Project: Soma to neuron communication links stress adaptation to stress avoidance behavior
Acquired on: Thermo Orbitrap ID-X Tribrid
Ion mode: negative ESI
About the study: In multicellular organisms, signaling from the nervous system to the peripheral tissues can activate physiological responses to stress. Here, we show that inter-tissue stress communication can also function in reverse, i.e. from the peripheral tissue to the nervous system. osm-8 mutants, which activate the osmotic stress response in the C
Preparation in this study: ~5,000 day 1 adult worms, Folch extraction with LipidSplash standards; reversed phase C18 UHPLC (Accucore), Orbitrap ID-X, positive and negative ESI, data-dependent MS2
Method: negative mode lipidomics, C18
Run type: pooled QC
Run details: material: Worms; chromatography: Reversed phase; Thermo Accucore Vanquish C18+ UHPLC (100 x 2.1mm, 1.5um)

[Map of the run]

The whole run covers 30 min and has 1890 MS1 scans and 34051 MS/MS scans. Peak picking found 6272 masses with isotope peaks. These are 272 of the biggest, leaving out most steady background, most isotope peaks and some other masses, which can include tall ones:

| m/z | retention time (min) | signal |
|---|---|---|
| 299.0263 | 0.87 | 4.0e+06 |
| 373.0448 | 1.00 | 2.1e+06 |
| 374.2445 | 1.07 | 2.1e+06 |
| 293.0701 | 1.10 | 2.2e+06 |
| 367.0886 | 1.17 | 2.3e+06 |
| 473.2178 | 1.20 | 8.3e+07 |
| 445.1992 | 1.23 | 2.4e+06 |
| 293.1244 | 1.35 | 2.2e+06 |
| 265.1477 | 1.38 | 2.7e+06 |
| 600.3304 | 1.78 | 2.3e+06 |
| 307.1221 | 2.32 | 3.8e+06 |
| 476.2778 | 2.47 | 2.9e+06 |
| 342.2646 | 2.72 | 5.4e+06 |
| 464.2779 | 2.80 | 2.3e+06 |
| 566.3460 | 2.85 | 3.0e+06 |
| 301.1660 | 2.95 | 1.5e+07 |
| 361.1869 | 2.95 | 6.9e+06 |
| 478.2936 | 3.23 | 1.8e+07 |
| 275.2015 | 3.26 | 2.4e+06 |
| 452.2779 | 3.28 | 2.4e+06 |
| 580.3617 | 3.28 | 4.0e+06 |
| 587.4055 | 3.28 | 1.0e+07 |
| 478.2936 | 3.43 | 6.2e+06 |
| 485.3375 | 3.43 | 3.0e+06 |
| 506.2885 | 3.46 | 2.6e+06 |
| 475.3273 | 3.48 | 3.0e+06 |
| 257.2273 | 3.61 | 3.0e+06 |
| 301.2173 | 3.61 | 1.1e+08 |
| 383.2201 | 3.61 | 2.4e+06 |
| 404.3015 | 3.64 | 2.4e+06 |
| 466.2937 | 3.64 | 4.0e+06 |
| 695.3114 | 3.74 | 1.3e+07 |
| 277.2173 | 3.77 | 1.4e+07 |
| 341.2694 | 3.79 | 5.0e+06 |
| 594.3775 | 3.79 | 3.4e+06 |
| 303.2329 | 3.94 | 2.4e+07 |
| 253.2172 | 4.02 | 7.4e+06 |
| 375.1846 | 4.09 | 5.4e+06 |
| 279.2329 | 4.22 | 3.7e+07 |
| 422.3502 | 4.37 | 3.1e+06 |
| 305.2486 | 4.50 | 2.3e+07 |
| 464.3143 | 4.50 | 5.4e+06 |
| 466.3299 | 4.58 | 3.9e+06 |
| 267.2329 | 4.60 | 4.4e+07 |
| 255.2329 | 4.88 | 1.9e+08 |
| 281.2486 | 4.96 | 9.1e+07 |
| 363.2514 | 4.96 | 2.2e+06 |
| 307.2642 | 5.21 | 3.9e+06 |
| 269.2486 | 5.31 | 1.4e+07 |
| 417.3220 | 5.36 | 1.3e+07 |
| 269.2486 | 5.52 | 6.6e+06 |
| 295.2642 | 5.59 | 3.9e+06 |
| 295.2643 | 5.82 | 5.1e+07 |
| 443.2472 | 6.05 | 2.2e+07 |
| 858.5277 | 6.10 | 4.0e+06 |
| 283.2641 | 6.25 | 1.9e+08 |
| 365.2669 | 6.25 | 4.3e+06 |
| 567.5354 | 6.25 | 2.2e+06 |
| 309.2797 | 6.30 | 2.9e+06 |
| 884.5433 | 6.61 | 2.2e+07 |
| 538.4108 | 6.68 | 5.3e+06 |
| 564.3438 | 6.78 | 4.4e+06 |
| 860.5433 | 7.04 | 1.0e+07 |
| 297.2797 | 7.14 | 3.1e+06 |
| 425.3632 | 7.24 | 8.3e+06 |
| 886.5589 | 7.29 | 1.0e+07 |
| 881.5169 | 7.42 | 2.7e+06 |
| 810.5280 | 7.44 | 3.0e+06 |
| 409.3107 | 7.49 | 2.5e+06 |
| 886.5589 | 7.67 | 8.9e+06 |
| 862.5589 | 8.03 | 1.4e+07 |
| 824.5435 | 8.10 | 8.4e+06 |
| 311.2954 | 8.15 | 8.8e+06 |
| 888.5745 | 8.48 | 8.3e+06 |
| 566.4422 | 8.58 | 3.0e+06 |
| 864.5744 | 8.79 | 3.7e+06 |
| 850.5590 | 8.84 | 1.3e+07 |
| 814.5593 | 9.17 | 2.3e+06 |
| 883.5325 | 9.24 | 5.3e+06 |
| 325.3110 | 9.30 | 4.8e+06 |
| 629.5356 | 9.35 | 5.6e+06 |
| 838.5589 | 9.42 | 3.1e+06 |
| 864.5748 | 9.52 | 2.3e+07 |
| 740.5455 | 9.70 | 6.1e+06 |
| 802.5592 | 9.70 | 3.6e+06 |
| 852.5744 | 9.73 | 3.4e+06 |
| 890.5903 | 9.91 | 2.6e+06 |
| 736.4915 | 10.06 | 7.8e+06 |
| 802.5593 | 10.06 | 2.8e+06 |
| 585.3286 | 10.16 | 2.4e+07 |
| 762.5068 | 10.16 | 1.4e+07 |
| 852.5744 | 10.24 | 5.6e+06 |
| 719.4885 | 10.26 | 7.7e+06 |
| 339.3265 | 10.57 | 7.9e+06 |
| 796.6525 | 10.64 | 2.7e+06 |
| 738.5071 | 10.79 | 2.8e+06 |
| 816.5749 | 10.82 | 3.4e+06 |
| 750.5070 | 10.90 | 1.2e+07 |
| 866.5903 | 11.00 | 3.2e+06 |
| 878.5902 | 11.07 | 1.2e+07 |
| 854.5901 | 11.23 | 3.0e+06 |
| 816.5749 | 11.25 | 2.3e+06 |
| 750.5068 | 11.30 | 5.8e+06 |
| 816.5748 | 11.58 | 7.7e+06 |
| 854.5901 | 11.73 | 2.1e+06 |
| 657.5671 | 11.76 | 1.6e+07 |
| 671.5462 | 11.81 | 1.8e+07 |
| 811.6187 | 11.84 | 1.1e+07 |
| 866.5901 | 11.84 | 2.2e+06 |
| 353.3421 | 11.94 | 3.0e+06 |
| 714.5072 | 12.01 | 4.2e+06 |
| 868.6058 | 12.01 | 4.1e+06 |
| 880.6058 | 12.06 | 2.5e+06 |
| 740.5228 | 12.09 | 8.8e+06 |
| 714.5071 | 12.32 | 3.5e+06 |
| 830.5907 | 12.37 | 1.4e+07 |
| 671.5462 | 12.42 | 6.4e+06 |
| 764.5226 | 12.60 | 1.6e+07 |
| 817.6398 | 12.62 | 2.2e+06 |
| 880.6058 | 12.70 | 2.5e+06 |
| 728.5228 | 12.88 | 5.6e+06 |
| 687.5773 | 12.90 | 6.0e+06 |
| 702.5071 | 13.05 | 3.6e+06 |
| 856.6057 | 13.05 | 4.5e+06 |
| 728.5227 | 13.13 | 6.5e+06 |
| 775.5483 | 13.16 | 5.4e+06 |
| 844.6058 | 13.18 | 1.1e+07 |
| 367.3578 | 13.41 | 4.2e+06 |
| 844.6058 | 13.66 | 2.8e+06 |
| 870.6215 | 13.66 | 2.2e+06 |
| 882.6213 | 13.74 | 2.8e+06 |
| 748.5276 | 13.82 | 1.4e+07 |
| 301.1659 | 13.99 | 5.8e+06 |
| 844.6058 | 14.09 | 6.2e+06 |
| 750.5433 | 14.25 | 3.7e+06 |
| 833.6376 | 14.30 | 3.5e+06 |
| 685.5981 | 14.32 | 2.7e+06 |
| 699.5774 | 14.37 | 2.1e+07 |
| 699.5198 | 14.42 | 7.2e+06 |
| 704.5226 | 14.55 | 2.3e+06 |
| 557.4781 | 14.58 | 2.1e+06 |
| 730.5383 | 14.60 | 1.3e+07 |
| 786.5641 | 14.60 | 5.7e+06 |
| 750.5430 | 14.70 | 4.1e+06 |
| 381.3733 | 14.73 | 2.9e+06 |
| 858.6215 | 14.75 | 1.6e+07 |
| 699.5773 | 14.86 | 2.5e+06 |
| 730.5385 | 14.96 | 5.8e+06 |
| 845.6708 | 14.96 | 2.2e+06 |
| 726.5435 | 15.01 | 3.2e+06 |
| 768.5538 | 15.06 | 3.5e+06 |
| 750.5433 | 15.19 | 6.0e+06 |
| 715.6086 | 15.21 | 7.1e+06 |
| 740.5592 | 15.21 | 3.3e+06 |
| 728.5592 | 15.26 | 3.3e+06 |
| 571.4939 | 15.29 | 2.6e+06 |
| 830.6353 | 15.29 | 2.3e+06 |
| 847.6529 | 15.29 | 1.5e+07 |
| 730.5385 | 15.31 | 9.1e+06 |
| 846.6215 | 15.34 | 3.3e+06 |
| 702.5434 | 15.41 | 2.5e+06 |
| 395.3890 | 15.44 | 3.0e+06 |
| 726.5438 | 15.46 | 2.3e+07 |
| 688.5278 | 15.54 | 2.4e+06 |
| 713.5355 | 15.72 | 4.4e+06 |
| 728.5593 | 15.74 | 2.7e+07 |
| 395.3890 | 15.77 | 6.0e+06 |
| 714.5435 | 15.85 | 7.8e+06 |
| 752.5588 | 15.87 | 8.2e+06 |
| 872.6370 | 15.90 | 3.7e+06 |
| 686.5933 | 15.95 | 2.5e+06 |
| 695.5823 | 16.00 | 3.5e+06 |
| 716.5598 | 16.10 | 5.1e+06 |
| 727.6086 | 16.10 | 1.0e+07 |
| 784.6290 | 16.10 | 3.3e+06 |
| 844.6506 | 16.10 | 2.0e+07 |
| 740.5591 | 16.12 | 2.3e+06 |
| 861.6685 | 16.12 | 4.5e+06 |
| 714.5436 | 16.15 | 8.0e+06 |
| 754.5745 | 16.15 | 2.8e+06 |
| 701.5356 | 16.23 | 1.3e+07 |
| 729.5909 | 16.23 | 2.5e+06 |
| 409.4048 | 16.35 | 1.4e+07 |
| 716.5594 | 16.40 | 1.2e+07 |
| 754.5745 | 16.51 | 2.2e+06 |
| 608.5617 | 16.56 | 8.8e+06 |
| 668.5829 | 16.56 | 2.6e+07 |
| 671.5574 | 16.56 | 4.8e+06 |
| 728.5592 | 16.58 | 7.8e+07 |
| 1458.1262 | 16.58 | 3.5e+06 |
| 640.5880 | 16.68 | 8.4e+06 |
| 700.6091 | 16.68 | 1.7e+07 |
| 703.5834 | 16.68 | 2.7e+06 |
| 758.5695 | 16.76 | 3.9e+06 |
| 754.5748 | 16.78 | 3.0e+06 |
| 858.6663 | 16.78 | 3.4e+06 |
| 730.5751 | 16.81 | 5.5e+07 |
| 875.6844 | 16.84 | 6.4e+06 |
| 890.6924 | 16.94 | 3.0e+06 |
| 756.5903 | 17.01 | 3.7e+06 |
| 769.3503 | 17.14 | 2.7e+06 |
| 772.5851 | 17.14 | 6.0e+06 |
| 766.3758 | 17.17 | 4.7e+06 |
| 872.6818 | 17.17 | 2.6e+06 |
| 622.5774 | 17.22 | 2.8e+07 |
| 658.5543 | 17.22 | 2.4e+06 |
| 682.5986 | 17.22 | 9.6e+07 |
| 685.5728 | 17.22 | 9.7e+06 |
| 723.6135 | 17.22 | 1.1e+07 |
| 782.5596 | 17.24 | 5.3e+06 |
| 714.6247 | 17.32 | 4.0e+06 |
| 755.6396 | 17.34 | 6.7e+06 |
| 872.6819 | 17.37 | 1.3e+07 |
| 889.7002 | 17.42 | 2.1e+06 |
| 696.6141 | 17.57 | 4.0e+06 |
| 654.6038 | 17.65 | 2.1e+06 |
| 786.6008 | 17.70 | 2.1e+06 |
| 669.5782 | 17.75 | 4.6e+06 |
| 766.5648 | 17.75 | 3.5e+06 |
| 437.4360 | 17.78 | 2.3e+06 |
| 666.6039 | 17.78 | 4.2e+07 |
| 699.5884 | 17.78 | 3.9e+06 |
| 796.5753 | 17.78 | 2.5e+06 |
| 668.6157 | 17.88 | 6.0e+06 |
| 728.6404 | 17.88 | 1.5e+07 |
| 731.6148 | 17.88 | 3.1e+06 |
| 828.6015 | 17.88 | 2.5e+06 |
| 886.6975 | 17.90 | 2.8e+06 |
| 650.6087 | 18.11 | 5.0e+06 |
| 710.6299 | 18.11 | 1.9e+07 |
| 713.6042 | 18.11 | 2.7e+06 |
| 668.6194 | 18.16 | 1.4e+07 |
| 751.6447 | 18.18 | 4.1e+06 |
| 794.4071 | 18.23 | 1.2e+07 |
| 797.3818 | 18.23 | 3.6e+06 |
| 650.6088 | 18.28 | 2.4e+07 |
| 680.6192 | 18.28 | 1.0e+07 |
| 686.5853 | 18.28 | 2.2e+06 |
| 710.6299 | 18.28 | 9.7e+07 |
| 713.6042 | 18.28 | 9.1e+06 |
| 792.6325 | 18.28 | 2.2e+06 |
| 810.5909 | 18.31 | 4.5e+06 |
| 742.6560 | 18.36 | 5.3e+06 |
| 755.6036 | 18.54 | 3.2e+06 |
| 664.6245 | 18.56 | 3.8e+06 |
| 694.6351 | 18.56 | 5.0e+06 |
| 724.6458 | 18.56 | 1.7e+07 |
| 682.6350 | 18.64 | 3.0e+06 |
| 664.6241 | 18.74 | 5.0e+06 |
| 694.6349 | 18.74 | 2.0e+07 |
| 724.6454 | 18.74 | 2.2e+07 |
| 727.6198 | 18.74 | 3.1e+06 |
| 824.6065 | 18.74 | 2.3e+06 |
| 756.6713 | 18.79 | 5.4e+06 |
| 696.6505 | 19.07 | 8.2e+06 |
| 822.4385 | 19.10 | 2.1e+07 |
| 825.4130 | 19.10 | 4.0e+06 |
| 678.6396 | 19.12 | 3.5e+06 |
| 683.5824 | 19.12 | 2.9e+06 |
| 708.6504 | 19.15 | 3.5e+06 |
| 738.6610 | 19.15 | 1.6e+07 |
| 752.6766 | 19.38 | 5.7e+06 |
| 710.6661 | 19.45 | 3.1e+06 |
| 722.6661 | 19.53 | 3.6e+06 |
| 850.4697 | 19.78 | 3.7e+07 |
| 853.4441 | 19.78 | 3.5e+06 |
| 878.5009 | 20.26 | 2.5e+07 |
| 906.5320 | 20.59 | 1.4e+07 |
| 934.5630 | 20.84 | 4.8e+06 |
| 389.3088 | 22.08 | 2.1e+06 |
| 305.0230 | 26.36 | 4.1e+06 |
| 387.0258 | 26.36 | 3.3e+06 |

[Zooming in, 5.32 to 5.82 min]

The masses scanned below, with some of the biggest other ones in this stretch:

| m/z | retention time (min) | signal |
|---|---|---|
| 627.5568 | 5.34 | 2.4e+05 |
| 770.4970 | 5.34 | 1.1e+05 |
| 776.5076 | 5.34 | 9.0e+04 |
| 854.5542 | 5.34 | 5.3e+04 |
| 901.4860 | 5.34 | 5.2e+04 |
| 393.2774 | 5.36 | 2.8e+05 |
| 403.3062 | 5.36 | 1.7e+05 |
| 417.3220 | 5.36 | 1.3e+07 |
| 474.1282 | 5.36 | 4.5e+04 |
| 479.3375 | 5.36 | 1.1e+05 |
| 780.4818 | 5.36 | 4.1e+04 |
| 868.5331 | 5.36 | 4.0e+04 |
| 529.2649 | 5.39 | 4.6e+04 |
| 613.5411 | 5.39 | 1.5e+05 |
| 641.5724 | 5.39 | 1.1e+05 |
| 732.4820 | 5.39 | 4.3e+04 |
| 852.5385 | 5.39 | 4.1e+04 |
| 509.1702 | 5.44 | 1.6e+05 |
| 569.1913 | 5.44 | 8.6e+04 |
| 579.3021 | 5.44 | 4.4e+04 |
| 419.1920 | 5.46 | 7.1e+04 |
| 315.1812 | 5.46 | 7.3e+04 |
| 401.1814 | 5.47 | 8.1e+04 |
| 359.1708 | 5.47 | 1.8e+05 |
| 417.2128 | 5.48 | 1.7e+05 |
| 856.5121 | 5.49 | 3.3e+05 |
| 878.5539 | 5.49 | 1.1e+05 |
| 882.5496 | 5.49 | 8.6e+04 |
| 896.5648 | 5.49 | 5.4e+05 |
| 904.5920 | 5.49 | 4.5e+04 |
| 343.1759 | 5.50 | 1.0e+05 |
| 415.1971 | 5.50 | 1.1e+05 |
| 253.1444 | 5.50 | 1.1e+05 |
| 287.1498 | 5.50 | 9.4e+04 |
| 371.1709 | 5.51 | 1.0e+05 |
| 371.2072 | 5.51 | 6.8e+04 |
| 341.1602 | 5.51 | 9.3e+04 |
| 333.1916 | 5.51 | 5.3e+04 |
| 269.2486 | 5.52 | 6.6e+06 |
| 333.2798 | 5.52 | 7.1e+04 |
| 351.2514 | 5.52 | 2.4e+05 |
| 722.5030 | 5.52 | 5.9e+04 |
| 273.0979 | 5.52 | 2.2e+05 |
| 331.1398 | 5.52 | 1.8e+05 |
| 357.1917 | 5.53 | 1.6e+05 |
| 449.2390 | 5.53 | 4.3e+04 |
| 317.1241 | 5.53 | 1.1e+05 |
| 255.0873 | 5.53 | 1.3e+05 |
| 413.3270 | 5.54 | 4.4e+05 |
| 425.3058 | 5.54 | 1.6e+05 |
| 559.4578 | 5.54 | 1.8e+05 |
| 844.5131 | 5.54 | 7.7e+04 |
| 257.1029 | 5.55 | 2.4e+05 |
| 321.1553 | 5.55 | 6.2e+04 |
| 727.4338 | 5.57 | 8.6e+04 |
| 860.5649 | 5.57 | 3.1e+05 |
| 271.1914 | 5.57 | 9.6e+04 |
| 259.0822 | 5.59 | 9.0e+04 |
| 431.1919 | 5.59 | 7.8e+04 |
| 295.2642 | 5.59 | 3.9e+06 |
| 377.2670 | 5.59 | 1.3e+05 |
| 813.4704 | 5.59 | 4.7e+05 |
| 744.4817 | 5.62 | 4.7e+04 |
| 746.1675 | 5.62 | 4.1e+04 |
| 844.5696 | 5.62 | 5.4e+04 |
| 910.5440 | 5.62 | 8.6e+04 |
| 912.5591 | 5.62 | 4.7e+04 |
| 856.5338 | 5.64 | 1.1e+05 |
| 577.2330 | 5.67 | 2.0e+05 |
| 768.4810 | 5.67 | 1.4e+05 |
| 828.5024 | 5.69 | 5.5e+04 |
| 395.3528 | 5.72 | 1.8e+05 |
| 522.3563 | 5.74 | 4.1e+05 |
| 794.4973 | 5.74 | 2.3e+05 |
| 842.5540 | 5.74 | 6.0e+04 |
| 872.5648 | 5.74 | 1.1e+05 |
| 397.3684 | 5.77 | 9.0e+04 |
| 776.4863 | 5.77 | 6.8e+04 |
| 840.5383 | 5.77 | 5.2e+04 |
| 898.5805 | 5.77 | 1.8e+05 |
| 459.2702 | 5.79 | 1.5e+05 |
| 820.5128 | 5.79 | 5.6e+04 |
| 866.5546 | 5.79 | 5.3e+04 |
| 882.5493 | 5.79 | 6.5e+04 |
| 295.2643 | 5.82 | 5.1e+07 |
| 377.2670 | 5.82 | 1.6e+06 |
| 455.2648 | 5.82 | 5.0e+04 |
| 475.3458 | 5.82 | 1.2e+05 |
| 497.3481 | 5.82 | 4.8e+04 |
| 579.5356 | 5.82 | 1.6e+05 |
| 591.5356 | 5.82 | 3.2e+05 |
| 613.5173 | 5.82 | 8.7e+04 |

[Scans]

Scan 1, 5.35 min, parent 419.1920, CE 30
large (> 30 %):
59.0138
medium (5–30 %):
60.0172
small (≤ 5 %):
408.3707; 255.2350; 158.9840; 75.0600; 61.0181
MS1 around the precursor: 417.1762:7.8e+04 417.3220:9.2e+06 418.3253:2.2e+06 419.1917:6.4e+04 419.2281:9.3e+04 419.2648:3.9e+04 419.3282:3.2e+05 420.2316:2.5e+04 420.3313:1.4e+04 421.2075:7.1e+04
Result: Ion formula probably C19H31O10-. The spectrum may be mixed.
Annotated peaks: 59.0138 C2H3O2-

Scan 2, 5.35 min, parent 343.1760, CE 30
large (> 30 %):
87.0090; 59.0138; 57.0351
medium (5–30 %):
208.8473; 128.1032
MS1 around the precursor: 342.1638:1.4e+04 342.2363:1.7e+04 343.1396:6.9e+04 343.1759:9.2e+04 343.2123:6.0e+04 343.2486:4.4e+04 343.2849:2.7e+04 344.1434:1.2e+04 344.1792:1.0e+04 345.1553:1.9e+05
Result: Ion formula probably C17H27O7-. The spectrum may be mixed.
Annotated peaks: 57.0351 C3H5O-; 59.0138 C2H3O2-; 87.0090 C3H3O3-

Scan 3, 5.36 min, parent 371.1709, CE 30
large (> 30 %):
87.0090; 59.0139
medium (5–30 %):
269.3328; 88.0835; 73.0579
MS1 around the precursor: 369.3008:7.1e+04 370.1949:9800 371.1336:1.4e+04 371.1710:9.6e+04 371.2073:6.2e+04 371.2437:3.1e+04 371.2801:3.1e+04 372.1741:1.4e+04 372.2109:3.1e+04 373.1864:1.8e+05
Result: Ion formula probably C18H27O8-. The spectrum may be mixed.
Annotated peaks: 59.0139 C2H3O2-; 87.0090 C3H3O3-

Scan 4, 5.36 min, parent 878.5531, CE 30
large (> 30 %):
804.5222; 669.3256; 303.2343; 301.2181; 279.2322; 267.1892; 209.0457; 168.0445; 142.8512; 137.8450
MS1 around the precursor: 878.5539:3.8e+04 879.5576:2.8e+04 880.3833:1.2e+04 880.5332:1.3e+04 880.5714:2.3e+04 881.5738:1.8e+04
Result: Ion formula probably C48H81NO11P-. A better scan would help confirm this.

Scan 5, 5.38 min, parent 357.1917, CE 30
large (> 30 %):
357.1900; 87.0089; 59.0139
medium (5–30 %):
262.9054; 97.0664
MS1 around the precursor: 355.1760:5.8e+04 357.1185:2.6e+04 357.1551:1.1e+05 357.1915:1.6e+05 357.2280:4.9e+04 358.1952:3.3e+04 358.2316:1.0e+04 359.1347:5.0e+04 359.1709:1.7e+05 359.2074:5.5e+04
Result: Ion formula probably C18H29O7-. The spectrum may be mixed.
Annotated peaks: 59.0139 C2H3O2-; 87.0089 C3H3O3-; 97.0664 C6H9O-; 357.1900 C18H29O7- (precursor)

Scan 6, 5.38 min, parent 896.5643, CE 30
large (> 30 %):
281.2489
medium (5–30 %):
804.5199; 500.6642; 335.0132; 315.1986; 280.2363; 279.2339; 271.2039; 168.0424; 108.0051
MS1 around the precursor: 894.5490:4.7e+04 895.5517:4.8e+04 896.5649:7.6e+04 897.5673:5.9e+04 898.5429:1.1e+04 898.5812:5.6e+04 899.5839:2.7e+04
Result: C48H83NO12P-; most likely C46H80NO10P as [M+CH3COO]-. No structure assigned. A better scan would help confirm this.
Annotated peaks: 168.0424 C4H11NO4P-; 281.2489 C18H33O2-; 315.1986 C23H25N-•; 804.5199 C45H75NO9P- loss of C3H8O3
Chance of each structure for C46H80NO10P [M+CH3COO]-: CCCCCCCCC=CCCCCCCCC(=O)OCC(COP(=O)([O-])OCC[N+](C)(C)C)OC(=O)CCCC=CCC1C=CC(=O)C1C=CC(O)CCCCC: 0.10; CCCCCCC=CCCCCCCCCCC(=O)OC(COC(=O)CCCC=CCC1C=CC(=O)C1C=CC(O)CCCCC)COP(=O)([O-])OCC[N+](C)(C)C: 0.05; none of these: 0.85

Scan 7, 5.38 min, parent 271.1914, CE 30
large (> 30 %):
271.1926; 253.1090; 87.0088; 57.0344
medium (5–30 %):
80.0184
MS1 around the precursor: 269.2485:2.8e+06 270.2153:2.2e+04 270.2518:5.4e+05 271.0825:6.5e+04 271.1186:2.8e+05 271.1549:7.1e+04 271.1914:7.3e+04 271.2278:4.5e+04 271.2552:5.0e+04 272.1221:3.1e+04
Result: Ion formula probably C15H27O4-. The spectrum may be mixed.
Annotated peaks: 57.0344 C3H5O-; 87.0088 C3H3O3-; 271.1926 C15H27O4- (precursor)

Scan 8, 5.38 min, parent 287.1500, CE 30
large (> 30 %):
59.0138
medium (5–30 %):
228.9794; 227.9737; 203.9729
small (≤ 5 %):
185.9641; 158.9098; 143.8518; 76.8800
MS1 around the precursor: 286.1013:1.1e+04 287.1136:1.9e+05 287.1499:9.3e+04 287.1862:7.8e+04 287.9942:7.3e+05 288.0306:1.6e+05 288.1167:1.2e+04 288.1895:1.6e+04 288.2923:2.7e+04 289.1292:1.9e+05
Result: Ion formula probably C14H23O6-. The spectrum may be mixed.
Annotated peaks: 59.0138 C2H3O2-

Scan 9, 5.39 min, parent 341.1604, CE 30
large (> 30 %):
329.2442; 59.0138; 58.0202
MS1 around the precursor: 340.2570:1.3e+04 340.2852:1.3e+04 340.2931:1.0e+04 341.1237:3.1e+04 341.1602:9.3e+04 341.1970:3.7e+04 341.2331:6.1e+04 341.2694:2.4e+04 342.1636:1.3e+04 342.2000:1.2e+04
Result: Ion formula C17H25O7-; adduct and structure open. A better scan would help confirm this. The spectrum may be mixed.

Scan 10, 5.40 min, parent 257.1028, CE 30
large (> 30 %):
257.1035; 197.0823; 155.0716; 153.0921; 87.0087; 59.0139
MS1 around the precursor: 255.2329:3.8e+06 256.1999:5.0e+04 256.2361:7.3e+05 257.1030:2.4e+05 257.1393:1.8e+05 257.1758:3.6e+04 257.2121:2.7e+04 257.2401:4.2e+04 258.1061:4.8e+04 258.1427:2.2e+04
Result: Ion formula C12H17O6-; adduct and structure open.
Annotated peaks: 59.0139 C2H3O2-; 87.0087 C3H3O3-; 153.0921 C9H13O2-; 155.0716 C8H11O3-; 197.0823 C10H13O4- loss of C2H4O2; 257.1035 C12H17O6- (precursor)

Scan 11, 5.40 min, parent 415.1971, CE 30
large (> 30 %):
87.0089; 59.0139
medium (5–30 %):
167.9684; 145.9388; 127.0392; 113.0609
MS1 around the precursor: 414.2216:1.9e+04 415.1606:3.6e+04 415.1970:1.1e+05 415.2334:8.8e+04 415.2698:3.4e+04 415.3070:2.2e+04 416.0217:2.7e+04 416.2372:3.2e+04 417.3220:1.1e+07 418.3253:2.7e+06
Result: Ion formula C20H31O9-; adduct and structure open.
Annotated peaks: 59.0139 C2H3O2-; 87.0089 C3H3O3-; 113.0609 C6H9O2-; 127.0392 C6H7O3-

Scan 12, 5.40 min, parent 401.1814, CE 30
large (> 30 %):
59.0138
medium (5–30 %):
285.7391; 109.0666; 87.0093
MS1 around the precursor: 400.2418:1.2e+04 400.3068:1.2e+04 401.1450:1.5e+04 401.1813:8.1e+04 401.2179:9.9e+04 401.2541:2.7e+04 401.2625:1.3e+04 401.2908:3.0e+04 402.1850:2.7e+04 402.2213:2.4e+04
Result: Ion formula probably C19H29O9-. The spectrum may be mixed.
Annotated peaks: 59.0138 C2H3O2-; 87.0093 C3H3O3-; 109.0666 C7H9O-

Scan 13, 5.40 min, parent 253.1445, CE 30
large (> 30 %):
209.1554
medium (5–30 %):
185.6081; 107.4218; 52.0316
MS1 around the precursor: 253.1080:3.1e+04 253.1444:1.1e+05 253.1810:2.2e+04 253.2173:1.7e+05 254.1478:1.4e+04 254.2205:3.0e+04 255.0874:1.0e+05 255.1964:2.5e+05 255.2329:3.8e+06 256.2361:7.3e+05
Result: C14H21O4-; most likely C14H22O4 as [M-H]-. No structure assigned. A better scan would help confirm this. The spectrum may be mixed.
Annotated peaks: 209.1554 C13H21O2- loss of CO2
Chance of each structure for C14H22O4 [M-H]-: C=C1C(=O)OC(CCCCCCCC)C1C(=O)O: 0.23; 4-methyl-2-octyl-5-oxo-2H-furan-3-carboxylic acid, CCCCCCCCC1OC(=O)C(C)=C1C(=O)O: 0.04; none of these: 0.73

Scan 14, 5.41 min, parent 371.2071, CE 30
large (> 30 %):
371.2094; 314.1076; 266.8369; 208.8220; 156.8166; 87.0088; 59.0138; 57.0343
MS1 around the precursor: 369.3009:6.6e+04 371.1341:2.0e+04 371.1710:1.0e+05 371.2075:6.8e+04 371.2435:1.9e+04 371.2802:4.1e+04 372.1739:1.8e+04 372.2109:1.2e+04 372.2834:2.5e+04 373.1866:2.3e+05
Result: Ion formula probably C19H31O7-. The spectrum may be mixed.
Annotated peaks: 57.0343 C3H5O-; 59.0138 C2H3O2-; 87.0088 C3H3O3-; 371.2094 C19H31O7- (precursor)

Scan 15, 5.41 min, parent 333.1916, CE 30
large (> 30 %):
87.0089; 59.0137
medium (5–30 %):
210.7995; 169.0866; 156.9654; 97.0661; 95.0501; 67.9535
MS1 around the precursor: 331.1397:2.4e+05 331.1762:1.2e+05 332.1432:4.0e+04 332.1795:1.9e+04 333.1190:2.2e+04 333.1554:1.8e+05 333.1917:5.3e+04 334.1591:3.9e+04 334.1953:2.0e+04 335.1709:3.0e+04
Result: Ion formula C16H29O7-; adduct and structure open. A better scan would help confirm this. The spectrum may be mixed.
Annotated peaks: 59.0137 C2H3O2-; 87.0089 C3H3O3-; 95.0501 C6H7O-; 97.0661 C6H9O-; 169.0866 C9H13O3-

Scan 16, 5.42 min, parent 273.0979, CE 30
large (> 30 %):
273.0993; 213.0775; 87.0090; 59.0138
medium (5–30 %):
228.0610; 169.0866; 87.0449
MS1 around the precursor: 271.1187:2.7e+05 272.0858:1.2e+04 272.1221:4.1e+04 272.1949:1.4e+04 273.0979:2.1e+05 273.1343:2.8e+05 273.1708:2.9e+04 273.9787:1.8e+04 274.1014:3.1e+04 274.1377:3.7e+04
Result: Ion formula C12H17O7-; adduct and structure open.
Annotated peaks: 59.0138 C2H3O2-; 87.0090 C3H3O3-; 87.0449 C4H7O2-; 169.0866 C9H13O3-; 213.0775 C10H13O5- loss of C2H4O2; 273.0993 C12H17O7- (precursor)

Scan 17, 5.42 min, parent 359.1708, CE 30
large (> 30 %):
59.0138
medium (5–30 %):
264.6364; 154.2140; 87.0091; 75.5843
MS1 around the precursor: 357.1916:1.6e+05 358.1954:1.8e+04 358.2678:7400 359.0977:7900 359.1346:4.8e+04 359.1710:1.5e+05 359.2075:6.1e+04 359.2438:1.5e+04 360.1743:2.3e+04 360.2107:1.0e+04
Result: Ion formula C17H27O8-; adduct and structure open.
Annotated peaks: 59.0138 C2H3O2-; 87.0091 C3H3O3-

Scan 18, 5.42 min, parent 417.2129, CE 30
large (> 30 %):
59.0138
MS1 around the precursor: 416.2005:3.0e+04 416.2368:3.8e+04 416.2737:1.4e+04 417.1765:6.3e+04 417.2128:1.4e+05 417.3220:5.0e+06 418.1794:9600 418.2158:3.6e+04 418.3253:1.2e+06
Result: Ion formula C20H33O9-; adduct and structure open. A better scan would help confirm this. The spectrum may be mixed.
Annotated peaks: 59.0138 C2H3O2-

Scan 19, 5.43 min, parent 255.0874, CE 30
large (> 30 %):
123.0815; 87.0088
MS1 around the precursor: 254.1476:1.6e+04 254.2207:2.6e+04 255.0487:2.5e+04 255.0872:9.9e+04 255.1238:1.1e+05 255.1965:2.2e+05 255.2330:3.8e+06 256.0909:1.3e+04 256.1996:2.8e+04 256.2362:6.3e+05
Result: Ion formula C12H15O6-; adduct and structure open.
Annotated peaks: 87.0088 C3H3O3-; 123.0815 C8H11O-

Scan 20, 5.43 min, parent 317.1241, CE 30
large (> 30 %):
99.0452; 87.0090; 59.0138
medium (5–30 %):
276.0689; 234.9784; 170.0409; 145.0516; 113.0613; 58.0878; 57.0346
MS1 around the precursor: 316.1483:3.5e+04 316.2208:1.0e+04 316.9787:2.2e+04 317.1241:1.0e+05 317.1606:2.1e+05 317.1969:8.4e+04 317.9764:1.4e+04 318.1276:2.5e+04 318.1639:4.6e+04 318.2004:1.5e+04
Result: Ion formula probably C14H21O8-. The spectrum may be mixed.
Annotated peaks: 57.0346 C3H5O-; 59.0138 C2H3O2-; 87.0090 C3H3O3-; 99.0452 C5H7O2-; 113.0613 C6H9O2-; 145.0516 C6H9O4-

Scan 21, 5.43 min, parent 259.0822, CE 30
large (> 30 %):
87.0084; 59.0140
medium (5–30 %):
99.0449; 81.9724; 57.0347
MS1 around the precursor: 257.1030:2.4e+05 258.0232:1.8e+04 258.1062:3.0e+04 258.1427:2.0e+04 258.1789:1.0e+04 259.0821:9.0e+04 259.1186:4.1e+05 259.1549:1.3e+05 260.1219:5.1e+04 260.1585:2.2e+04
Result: Ion formula C11H15O7-; adduct and structure open.
Annotated peaks: 57.0347 C3H5O-; 59.0140 C2H3O2-; 87.0084 C3H3O3-; 99.0449 C5H7O2-

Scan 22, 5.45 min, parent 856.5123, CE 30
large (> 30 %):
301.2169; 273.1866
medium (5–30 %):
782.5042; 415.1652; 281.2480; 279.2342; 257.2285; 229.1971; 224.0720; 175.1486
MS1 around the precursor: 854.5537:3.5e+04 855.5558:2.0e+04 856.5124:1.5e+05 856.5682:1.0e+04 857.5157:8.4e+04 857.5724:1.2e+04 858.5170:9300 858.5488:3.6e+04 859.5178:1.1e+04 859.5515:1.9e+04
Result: Probably PC 38:10, C46H72NO8P, as [M+CH3COO]-.
Annotated peaks: 175.1486 C13H19-; 224.0720 C14H10NO2-; 273.1866 C18H25O2-; 281.2480 C18H33O2-; 301.2169 C20H29O2-

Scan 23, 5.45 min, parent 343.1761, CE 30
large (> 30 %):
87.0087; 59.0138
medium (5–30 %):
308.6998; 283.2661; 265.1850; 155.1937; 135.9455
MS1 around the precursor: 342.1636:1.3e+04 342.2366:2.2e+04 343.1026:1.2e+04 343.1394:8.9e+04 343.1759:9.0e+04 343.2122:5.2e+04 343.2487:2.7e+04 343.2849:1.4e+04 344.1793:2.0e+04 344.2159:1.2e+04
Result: Ion formula C17H27O7-; adduct and structure open. A better scan would help confirm this. The spectrum may be mixed.
Annotated peaks: 59.0138 C2H3O2-; 87.0087 C3H3O3-

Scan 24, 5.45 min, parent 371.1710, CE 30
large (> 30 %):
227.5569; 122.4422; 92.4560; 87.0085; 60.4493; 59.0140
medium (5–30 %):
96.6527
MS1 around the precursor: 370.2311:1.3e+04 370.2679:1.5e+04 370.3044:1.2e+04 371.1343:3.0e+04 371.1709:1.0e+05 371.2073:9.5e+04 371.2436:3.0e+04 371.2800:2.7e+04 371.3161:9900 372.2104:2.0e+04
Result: Ion formula C18H27O8-; adduct and structure open. Some main peaks are unassigned, so the spectrum may be mixed. The spectrum may be mixed.

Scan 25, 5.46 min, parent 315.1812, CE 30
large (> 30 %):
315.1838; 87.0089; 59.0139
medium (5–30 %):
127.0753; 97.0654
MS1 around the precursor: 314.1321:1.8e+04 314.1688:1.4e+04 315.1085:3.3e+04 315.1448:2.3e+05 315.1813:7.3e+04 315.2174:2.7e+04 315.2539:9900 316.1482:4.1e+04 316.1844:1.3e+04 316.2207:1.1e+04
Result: Ion formula C16H27O6-; adduct and structure open.
Annotated peaks: 59.0139 C2H3O2-; 87.0089 C3H3O3-; 97.0654 C6H9O-; 315.1838 C16H27O6- (precursor)

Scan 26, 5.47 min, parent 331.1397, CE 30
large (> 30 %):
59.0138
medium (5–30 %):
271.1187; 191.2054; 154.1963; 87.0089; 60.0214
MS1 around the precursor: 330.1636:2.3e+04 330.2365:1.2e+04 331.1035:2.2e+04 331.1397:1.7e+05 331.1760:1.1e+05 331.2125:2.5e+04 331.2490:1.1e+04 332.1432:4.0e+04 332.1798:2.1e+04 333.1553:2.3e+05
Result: Ion formula C15H23O8-; adduct and structure open.
Annotated peaks: 59.0138 C2H3O2-; 87.0089 C3H3O3-; 271.1187 C13H19O6- loss of C2H4O2

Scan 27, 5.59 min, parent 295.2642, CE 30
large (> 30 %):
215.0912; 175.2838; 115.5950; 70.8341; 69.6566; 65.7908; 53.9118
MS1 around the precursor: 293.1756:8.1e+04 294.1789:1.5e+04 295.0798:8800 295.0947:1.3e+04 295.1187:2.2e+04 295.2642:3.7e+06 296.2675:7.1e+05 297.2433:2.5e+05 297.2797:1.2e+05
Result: Ion formula probably C19H35O2-. A better scan would help confirm this. Some main peaks are unassigned, so the spectrum may be mixed.

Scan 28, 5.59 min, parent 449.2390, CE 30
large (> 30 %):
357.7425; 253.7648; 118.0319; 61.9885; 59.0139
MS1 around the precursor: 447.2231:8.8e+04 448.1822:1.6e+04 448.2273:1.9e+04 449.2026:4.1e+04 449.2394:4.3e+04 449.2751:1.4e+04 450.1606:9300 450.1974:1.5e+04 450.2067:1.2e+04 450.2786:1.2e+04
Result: Ion formula probably C21H37O10-. Another ion of the same compound would help confirm this. Some main peaks are unassigned, so the spectrum may be mixed. The spectrum may be mixed.

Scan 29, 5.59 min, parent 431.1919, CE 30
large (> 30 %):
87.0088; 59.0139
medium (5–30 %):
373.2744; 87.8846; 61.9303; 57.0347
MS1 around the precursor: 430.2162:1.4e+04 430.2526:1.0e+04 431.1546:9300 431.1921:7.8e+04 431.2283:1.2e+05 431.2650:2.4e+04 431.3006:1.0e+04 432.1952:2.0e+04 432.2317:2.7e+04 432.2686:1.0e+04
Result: Ion formula probably C20H31O10-. The spectrum may be mixed.
Annotated peaks: 57.0347 C3H5O-; 59.0139 C2H3O2-; 87.0088 C3H3O3-

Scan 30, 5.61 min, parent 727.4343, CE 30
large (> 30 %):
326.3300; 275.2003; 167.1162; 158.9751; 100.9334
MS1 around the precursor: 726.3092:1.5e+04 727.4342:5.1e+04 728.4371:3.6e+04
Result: Ion formula probably C42H64O8P-. A better scan would help confirm this. Some main peaks are unassigned, so the spectrum may be mixed.

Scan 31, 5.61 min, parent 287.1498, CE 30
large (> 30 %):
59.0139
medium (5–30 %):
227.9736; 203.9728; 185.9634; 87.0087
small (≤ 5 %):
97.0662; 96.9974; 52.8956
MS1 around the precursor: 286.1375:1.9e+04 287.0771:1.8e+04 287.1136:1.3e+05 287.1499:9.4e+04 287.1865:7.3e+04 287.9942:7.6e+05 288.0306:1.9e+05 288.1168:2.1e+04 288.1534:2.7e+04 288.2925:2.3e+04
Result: Ion formula probably C14H23O6-. The spectrum may be mixed.
Annotated peaks: 59.0139 C2H3O2-; 87.0087 C3H3O3-; 97.0662 C6H9O-

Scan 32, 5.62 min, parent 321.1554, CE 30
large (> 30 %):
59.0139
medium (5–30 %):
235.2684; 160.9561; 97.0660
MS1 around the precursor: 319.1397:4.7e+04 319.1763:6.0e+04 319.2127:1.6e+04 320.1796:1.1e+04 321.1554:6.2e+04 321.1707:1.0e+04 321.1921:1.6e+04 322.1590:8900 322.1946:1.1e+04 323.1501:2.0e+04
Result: Ion formula probably C14H25O8-.
Annotated peaks: 59.0139 C2H3O2-; 97.0660 C6H9O-

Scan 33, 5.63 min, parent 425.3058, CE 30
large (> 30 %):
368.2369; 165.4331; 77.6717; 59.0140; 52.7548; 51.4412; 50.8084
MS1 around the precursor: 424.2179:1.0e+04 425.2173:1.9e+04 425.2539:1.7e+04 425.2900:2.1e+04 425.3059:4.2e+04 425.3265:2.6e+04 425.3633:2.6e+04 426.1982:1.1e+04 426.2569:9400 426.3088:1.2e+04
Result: Ion formula probably C28H41O3-. A better scan would help confirm this. Some main peaks are unassigned, so the spectrum may be mixed. The spectrum may be mixed.

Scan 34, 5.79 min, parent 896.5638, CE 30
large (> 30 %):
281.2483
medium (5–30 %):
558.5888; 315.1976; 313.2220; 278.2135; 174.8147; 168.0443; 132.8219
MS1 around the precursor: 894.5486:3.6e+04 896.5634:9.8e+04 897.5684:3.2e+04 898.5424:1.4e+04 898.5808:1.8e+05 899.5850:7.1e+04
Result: Ion formula probably C46H84NNaO12P-. Another ion of the same compound would help confirm this.
Annotated peaks: 281.2483 C18H33O2-

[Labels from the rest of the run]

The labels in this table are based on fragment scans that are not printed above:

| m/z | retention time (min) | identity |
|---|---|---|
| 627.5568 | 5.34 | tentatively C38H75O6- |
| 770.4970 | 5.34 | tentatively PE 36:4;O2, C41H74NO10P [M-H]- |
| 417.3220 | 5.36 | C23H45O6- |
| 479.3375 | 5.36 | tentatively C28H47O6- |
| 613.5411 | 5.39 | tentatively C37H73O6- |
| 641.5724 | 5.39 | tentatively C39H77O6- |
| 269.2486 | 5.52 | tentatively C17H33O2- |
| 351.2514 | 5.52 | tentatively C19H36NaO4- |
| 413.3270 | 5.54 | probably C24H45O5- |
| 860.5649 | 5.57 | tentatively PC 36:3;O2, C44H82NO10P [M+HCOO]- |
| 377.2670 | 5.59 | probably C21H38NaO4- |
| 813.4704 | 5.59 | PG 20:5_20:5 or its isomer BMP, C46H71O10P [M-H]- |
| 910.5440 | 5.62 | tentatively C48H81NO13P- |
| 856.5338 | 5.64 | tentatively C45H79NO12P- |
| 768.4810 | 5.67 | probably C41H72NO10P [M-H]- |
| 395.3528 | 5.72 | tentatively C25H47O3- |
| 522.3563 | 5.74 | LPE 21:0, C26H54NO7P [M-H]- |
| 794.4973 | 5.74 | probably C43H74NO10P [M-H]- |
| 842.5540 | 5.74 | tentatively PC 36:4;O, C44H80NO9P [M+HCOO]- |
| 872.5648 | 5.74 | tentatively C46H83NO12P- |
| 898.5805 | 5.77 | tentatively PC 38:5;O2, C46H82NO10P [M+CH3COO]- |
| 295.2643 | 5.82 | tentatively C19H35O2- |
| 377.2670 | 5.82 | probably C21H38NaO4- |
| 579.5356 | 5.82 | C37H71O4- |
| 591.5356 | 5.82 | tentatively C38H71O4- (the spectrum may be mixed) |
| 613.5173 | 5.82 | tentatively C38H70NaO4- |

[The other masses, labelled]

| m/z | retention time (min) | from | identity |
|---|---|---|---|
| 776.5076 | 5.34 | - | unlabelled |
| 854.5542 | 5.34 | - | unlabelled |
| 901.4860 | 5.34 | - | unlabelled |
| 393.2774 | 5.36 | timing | probably [M+Cl]- of the molecule that gives 417.3220 (C21H42O4) |
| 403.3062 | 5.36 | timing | probably [M+HCOO]- of the molecule that gives 417.3220 (C21H42O4) |
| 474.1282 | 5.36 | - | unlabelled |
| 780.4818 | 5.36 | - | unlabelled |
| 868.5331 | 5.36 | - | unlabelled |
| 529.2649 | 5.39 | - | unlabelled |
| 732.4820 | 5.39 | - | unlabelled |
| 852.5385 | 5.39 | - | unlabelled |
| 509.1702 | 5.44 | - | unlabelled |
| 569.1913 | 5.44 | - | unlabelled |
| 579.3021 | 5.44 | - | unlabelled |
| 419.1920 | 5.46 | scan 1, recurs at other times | tentatively C19H31O10- (the spectrum may be mixed) (perhaps background, or a peak's tail) |
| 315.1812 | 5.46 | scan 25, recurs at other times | C16H27O6- (perhaps background, or a peak's tail) |
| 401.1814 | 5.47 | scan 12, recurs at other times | tentatively C19H29O9- (the spectrum may be mixed) (perhaps background, or a peak's tail) |
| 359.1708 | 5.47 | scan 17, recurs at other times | C17H27O8- (perhaps background, or a peak's tail) |
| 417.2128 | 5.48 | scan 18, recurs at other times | probably C20H33O9- (the spectrum may be mixed) (perhaps background, or a peak's tail) |
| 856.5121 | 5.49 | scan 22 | likely PC 38:10, C46H72NO8P [M+CH3COO]- |
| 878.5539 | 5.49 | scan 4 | tentatively C48H81NO11P- |
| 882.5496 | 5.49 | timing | probably [M+HCOO]- of the molecule that gives 896.5648 (C46H80NO10P) |
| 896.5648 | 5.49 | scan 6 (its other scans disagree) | probably C46H80NO10P [M+CH3COO]- |
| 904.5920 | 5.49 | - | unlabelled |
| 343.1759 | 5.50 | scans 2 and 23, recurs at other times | tentatively C17H27O7- (the spectrum may be mixed) (perhaps background, or a peak's tail) |
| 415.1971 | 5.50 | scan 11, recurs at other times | C20H31O9- (perhaps background, or a peak's tail) |
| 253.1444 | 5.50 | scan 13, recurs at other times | probably C14H22O4 [M-H]- (the spectrum may be mixed) (perhaps background, or a peak's tail) |
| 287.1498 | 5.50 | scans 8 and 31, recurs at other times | tentatively C14H23O6- (the spectrum may be mixed) (perhaps background, or a peak's tail) |
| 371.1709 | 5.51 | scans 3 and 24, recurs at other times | tentatively C18H27O8- (the spectrum may be mixed) (perhaps background, or a peak's tail) |
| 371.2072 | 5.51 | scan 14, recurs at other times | tentatively C19H31O7- (the spectrum may be mixed) (perhaps background, or a peak's tail) |
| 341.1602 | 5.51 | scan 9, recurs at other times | probably C17H25O7- (the spectrum may be mixed) (perhaps background, or a peak's tail) |
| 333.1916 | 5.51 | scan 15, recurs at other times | probably C16H29O7- (the spectrum may be mixed) (perhaps background, or a peak's tail) |
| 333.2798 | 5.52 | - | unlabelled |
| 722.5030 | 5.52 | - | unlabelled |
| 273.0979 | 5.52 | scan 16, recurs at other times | C12H17O7- (perhaps background, or a peak's tail) |
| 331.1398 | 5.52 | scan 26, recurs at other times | C15H23O8- (perhaps background, or a peak's tail) |
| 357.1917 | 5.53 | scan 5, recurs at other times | tentatively C18H29O7- (the spectrum may be mixed) (perhaps background, or a peak's tail) |
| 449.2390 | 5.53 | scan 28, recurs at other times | tentatively C21H37O10- (the spectrum may be mixed) (perhaps background, or a peak's tail) |
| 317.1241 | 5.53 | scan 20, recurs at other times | tentatively C14H21O8- (the spectrum may be mixed) (perhaps background, or a peak's tail) |
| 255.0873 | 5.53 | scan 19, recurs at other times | C12H15O6- (perhaps background, or a peak's tail) |
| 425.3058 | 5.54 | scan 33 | tentatively C28H41O3- (the spectrum may be mixed) |
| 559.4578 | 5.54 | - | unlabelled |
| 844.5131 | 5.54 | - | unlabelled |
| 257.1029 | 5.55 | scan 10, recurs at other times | C12H17O6- (perhaps background, or a peak's tail) |
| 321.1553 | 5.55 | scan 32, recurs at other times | tentatively C14H25O8- (perhaps background, or a peak's tail) |
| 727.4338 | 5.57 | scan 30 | tentatively C42H64O8P- (the spectrum may be mixed) |
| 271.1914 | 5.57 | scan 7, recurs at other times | tentatively C15H27O4- (the spectrum may be mixed) (perhaps background, or a peak's tail) |
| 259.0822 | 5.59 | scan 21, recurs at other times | C11H15O7- (perhaps background, or a peak's tail) |
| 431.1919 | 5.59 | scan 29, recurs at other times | tentatively C20H31O10- (the spectrum may be mixed) (perhaps background, or a peak's tail) |
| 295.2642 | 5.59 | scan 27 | tentatively C19H35O2- (the spectrum may be mixed) |
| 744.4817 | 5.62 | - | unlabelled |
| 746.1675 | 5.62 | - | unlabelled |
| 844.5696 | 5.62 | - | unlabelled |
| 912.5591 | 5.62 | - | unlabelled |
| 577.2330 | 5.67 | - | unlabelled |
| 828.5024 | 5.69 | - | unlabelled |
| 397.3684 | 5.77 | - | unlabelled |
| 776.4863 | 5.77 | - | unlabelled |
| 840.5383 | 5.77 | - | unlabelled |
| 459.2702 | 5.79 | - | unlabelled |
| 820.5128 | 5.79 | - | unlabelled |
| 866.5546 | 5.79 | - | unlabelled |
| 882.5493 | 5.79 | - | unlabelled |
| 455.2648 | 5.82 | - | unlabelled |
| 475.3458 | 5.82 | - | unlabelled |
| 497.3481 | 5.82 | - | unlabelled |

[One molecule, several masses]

- At 5.36 min, 3 masses probably come from one molecule, C21H42O4: 417.3220 [M+CH3COO]-, 403.3062 [M+HCOO]- and 393.2774 [M+Cl]-.
- At 5.49 min, 2 masses probably come from one molecule, C46H80NO10P: 896.5648 [M+CH3COO]- and 882.5496 [M+HCOO]-.